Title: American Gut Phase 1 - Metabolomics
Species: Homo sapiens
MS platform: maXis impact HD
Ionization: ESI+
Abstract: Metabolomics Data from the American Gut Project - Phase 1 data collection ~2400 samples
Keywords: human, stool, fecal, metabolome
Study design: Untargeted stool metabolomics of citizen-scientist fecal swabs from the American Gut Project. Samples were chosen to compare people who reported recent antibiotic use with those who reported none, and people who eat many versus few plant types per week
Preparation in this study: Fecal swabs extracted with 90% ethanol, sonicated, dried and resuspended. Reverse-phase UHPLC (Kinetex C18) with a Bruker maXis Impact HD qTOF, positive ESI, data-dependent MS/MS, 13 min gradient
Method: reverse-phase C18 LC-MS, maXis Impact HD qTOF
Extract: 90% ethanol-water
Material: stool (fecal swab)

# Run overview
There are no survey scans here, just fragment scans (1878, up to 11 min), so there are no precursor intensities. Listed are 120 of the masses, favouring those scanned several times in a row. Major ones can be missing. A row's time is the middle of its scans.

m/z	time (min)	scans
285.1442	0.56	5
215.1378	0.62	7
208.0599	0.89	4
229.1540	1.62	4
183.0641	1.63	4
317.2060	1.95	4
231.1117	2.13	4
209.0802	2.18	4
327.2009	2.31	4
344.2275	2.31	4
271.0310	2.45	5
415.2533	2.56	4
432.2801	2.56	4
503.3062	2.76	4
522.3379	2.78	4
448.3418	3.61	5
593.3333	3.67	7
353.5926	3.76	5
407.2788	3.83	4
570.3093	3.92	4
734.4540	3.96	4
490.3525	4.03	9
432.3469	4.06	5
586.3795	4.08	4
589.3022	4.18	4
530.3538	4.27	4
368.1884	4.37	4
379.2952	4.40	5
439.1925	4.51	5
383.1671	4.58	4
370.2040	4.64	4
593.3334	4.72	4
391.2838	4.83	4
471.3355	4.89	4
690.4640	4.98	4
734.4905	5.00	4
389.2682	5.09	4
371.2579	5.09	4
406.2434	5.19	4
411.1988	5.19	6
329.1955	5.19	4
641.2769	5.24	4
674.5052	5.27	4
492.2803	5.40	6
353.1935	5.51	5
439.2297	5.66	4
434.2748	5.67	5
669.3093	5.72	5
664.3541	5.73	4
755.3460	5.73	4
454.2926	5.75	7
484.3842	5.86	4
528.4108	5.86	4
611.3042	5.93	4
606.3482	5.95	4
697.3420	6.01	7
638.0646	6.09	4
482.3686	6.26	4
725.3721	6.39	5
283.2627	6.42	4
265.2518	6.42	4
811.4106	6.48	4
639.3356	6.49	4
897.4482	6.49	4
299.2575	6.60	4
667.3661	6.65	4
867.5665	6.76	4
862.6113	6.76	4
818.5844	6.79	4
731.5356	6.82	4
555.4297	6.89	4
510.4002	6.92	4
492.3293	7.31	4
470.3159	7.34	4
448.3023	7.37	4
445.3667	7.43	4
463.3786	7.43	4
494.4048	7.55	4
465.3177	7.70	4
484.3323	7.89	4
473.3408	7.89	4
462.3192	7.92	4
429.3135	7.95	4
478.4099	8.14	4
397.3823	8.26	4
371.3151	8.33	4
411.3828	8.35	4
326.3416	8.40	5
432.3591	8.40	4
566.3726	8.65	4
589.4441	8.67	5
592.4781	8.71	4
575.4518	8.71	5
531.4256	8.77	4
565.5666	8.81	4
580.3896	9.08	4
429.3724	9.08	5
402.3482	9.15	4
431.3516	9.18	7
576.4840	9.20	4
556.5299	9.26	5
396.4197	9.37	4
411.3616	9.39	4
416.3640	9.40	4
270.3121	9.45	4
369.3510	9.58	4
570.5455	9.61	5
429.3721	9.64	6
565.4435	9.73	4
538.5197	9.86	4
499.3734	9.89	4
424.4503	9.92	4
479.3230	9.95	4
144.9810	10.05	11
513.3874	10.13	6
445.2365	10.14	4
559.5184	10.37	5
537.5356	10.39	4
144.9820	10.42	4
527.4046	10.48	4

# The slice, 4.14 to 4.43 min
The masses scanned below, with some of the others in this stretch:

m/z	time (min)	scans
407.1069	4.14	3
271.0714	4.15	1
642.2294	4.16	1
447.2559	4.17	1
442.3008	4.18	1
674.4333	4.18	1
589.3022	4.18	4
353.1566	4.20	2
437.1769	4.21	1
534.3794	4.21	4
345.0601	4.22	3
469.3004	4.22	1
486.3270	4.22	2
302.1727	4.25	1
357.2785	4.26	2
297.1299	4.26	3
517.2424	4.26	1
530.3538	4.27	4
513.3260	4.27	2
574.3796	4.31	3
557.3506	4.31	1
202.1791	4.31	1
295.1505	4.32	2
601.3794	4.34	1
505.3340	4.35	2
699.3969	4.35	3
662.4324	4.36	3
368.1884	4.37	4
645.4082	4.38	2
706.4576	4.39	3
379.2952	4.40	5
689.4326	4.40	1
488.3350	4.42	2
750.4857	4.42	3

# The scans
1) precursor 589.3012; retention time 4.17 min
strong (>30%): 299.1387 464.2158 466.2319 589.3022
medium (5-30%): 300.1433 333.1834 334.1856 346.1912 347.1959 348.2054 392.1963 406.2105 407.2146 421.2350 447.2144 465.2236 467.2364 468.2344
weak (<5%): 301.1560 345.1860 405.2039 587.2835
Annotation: C33H41N4O6+; most likely C33H40N4O6 as [M+H]+. No structure assigned. Estimated probability 0.84. Class: Tetrapyrroles and derivatives.
Structure candidates for C33H40N4O6 [M+H]+, most likely first: CC=C1C(=CC2=NC(=Cc3[nH]c(CC4NC(=O)C(CC)=C4C)c(C)c3CCC(=O)O)C(CCC(=O)O)=C2C)NC(=O)C1C (in silico), p=13% | something else, p=87%
Peaks: 299.1387: C17H19N2O3+ | 333.1834: C23H25O2+ | 348.2054: C22H26N3O+ | 392.1963: C23H26N3O3+ | 405.2039: C26H29O4+ | 406.2105: C24H28N3O3+ | 447.2144: C28H31O5+ | 464.2158: C26H30N3O5+ | 465.2236: C28H33O6+ | 466.2319: C26H32N3O5+ | 589.3022: precursor

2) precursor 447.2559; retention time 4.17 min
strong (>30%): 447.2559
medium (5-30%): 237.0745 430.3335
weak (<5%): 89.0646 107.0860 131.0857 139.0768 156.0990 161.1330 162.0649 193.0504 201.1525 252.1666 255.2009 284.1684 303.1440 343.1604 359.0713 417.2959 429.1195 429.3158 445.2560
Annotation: Ion formula probably C20H40NaO9+. Another ion of the same compound would help confirm this.

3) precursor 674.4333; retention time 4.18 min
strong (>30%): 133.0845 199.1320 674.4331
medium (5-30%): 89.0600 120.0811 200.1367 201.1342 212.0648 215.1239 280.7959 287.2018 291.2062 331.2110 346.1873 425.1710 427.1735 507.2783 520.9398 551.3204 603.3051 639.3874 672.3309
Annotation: C31H64NO14+; most likely C31H60O14 as [M+NH4]+. No structure assigned. A better scan would help confirm this. Estimated probability 0.71.
Peaks: 89.0600: C4H9O2+ | 133.0845: C6H13O3+ | 199.1320: C11H19O3+ | 331.2110: C17H31O6+ | 674.4331: precursor

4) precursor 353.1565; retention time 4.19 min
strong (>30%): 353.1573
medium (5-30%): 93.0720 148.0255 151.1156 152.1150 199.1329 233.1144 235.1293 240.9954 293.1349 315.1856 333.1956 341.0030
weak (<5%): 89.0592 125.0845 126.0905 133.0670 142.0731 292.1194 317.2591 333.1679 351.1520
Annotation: Ion formula probably C16H26NaO7+.

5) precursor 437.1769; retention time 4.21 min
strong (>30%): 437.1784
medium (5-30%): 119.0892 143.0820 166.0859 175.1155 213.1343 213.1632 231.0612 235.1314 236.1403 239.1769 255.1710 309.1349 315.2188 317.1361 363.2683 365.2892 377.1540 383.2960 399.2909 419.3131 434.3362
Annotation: Ion formula probably C20H30NaO9+. A better scan would help confirm this.

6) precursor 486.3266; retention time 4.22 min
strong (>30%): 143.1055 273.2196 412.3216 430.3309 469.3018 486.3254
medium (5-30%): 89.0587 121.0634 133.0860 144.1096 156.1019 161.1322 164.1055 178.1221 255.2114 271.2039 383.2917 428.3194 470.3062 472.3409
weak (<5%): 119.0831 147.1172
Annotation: Ion formula C22H48NO10+; adduct and structure open.

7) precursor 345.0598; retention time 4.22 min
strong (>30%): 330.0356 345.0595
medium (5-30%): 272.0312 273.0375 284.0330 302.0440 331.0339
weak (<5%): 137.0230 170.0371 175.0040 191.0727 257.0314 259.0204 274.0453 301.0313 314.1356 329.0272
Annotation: C17H13O8+; most likely C17H12O8 as [M+H]+. No structure assigned. A better scan would help confirm this. Estimated probability 0.75.
Peaks: 137.0230: C7H5O3+ | 272.0312: C14H8O6+• | 273.0375: C14H9O6+ loss of C3H4O2 | 301.0313: C15H9O7+ loss of C2H4O | 329.0272: C16H9O8+ loss of CH4 | 330.0356: C16H10O8+• | 345.0595: precursor

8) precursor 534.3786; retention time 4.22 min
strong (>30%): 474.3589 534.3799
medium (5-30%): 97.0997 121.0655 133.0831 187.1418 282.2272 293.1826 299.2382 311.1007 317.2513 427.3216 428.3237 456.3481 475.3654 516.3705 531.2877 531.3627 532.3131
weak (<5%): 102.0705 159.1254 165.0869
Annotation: Ion formula probably C31H52NO6+. A better scan would help confirm this.

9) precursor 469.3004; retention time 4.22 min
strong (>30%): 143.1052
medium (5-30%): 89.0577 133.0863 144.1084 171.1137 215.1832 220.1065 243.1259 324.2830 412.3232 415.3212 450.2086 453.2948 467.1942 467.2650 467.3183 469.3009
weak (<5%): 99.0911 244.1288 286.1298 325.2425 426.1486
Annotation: Ion formula C22H45O10+; adduct and structure open. A better scan would help confirm this. Estimated probability 0.91.
Peaks: 133.0863: C6H13O3+ | 143.1052: C8H15O2+ | 469.3009: precursor

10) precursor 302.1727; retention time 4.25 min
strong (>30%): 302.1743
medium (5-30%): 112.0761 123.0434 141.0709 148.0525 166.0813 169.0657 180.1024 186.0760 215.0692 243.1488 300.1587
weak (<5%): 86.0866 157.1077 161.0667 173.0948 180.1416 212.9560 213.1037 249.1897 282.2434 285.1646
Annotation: Small ions: 112.0761 C6H10NO+.

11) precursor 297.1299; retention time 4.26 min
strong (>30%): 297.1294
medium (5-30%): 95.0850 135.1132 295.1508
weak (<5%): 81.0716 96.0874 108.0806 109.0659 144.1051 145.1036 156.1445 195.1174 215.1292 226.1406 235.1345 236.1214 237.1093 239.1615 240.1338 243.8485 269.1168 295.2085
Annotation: Ion formula C13H22NaO6+; adduct and structure open. A better scan would help confirm this.

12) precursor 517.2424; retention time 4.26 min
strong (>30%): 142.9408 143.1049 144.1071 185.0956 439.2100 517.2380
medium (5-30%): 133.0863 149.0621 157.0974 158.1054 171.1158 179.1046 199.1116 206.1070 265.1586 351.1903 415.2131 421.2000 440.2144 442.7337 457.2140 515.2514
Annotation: Ion formula C28H37O9+; adduct and structure open. A better scan would help confirm this. Much of the strong signal is not assigned to this ion.

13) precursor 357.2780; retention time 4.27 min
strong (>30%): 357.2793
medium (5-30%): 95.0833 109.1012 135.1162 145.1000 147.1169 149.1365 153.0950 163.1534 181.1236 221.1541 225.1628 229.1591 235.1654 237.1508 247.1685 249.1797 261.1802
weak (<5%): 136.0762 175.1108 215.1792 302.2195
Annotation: Ion formula probably C24H37O2+.

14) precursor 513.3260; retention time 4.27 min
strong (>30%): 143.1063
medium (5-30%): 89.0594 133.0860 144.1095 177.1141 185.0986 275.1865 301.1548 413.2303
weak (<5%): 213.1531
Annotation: Ion formula probably C24H49O11+. Estimated probability 0.69.
Peaks: 89.0594: C4H9O2+ | 133.0860: C6H13O3+ | 143.1063: C8H15O2+

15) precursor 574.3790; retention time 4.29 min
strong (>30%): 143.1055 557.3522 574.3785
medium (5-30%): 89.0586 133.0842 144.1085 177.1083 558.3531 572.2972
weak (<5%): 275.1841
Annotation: Ion formula probably C26H56NO12+. A better scan would help confirm this. Estimated probability 0.89.
Peaks: 89.0586: C4H9O2+ | 143.1055: C8H15O2+ | 275.1841: C14H27O5+ | 557.3522: C26H53O12+ loss of NH3 | 574.3785: precursor

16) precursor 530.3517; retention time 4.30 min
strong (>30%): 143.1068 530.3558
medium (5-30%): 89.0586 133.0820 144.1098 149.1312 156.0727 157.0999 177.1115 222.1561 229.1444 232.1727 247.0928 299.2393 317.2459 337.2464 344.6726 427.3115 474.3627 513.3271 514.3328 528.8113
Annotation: Small ions: 157.0999 C12H13+, 149.1312 C11H17+, 143.1068 C8H15O2+, 89.0586 C4H9O2+.

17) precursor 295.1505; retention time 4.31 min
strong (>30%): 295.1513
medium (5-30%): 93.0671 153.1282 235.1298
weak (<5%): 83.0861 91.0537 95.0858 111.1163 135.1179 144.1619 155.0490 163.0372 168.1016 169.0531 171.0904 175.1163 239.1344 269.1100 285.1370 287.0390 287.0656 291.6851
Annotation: Ion formula probably C14H24NaO5+.

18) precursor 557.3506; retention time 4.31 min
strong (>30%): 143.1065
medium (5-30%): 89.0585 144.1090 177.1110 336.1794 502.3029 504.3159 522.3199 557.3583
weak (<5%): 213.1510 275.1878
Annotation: Ion formula C26H53O12+; adduct and structure open. A better scan would help confirm this. Estimated probability 0.90.
Peaks: 89.0585: C4H9O2+ | 143.1065: C8H15O2+ | 177.1110: C8H17O4+

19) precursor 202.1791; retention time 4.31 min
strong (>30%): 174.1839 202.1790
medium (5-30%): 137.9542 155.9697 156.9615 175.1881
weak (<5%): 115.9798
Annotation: C11H24NO2+; most likely C11H23NO2 as [M+H]+. No structure assigned. A better scan would help confirm this. Estimated probability 0.87.
Peaks: 174.1839: C10H24NO+ loss of CO | 202.1790: precursor

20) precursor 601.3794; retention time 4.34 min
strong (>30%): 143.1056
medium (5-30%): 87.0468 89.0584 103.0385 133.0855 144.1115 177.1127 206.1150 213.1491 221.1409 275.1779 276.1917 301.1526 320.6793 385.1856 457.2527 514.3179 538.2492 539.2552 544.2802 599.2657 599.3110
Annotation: Ion formula probably C28H57O13+. Estimated probability 0.82.
Peaks: 89.0584: C4H9O2+ | 103.0385: C4H7O3+ | 133.0855: C6H13O3+ | 143.1056: C8H15O2+ | 275.1779: C21H23+

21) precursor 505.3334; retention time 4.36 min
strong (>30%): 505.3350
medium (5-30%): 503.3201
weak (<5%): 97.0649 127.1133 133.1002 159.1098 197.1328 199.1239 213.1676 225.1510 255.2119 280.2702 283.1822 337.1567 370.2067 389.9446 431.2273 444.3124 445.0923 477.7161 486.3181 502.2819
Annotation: Ion formula C24H50NaO9+; adduct and structure open. Another ion of the same compound would help confirm this.

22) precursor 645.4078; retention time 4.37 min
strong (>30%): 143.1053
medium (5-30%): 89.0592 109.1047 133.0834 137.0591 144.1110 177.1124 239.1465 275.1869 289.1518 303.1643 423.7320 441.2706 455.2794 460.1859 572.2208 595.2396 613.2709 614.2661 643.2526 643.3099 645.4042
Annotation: Ion formula C30H61O14+; adduct and structure open. A better scan would help confirm this. Estimated probability 0.95.
Peaks: 89.0592: C4H9O2+ | 137.0591: C8H9O2+ | 143.1053: C8H15O2+ | 177.1124: C8H17O4+ | 239.1465: C10H23O6+ | 645.4042: precursor

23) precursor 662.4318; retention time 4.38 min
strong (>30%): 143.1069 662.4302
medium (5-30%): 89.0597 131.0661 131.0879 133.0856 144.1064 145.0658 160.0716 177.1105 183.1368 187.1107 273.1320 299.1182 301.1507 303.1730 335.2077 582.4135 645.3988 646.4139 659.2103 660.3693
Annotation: Ion formula probably C30H64NO14+. Estimated probability 0.57.
Peaks: 89.0597: C4H9O2+ | 133.0856: C6H13O3+ | 143.1069: C8H15O2+ | 177.1105: C8H17O4+ | 183.1368: C11H19O2+ | 187.1107: C13H15O+ | 273.1320: C13H21O6+ | 303.1730: C22H23O+ | 645.3988: C30H61O14+ loss of NH3 | 662.4302: precursor

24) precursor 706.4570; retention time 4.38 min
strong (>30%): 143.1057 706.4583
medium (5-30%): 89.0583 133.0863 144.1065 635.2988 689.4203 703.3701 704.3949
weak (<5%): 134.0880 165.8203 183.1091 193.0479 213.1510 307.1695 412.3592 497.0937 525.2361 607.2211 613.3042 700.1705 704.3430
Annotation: Ion formula probably C32H68NO15+. A better scan would help confirm this. Estimated probability 0.78.
Peaks: 143.1057: C8H15O2+ | 193.0479: C10H9O4+ | 307.1695: C21H23O2+ | 706.4583: precursor

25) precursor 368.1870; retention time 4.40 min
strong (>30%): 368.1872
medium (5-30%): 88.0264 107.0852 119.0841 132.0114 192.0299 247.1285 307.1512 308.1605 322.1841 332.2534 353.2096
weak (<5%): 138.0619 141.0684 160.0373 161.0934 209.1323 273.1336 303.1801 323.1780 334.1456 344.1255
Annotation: Ion formula probably C19H30NO4S+. A better scan would help confirm this.

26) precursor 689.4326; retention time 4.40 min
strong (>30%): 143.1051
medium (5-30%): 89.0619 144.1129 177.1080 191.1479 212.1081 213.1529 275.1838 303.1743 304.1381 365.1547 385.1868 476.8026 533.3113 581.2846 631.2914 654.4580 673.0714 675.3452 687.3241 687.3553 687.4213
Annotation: Ion formula probably C32H65O15+. Another ion of the same compound would help confirm this. Estimated probability 0.74.
Peaks: 143.1051: C8H15O2+ | 275.1838: C14H27O5+ | 303.1743: C22H23O+ | 533.3113: C23H49O13+

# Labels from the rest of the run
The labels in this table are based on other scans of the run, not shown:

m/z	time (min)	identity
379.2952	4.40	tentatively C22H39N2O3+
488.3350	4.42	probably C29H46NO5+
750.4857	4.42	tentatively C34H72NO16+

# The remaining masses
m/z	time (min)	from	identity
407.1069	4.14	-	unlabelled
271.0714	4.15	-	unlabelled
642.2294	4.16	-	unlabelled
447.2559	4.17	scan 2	tentatively C20H40NaO9+
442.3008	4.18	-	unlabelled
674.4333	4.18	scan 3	probably C31H60O14 [M+NH4]+
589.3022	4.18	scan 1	probably C33H40N4O6 [M+H]+
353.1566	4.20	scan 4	tentatively C16H26NaO7+
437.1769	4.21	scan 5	tentatively C20H30NaO9+
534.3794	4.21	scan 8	tentatively C31H52NO6+
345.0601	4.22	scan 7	probably C17H12O8 [M+H]+
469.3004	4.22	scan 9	probably C22H45O10+, in a PEG-type series, so probably a contaminant
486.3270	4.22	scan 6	probably C22H48NO10+
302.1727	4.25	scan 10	unlabelled
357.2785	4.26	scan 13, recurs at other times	tentatively C24H37O2+ (perhaps background, or a peak's tail)
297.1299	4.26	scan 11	probably C13H22NaO6+
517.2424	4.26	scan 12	probably C28H37O9+ (the spectrum may be mixed)
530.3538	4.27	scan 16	unlabelled
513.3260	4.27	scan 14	tentatively C24H49O11+, in a PEG-type series, so probably a contaminant
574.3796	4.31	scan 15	tentatively C26H56NO12+
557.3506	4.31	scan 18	probably C26H53O12+, in a PEG-type series, so probably a contaminant
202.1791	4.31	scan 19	probably C11H23NO2 [M+H]+
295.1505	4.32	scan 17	tentatively C14H24NaO5+
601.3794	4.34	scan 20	tentatively C28H57O13+, in a PEG-type series, so probably a contaminant
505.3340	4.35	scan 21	probably C24H50NaO9+
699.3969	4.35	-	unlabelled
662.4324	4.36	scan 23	tentatively C30H64NO14+
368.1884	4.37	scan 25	tentatively C19H30NO4S+
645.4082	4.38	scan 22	probably C30H61O14+, in a PEG-type series, so probably a contaminant
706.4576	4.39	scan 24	tentatively C32H68NO15+
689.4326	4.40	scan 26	tentatively C32H65O15+, in a PEG-type series, so probably a contaminant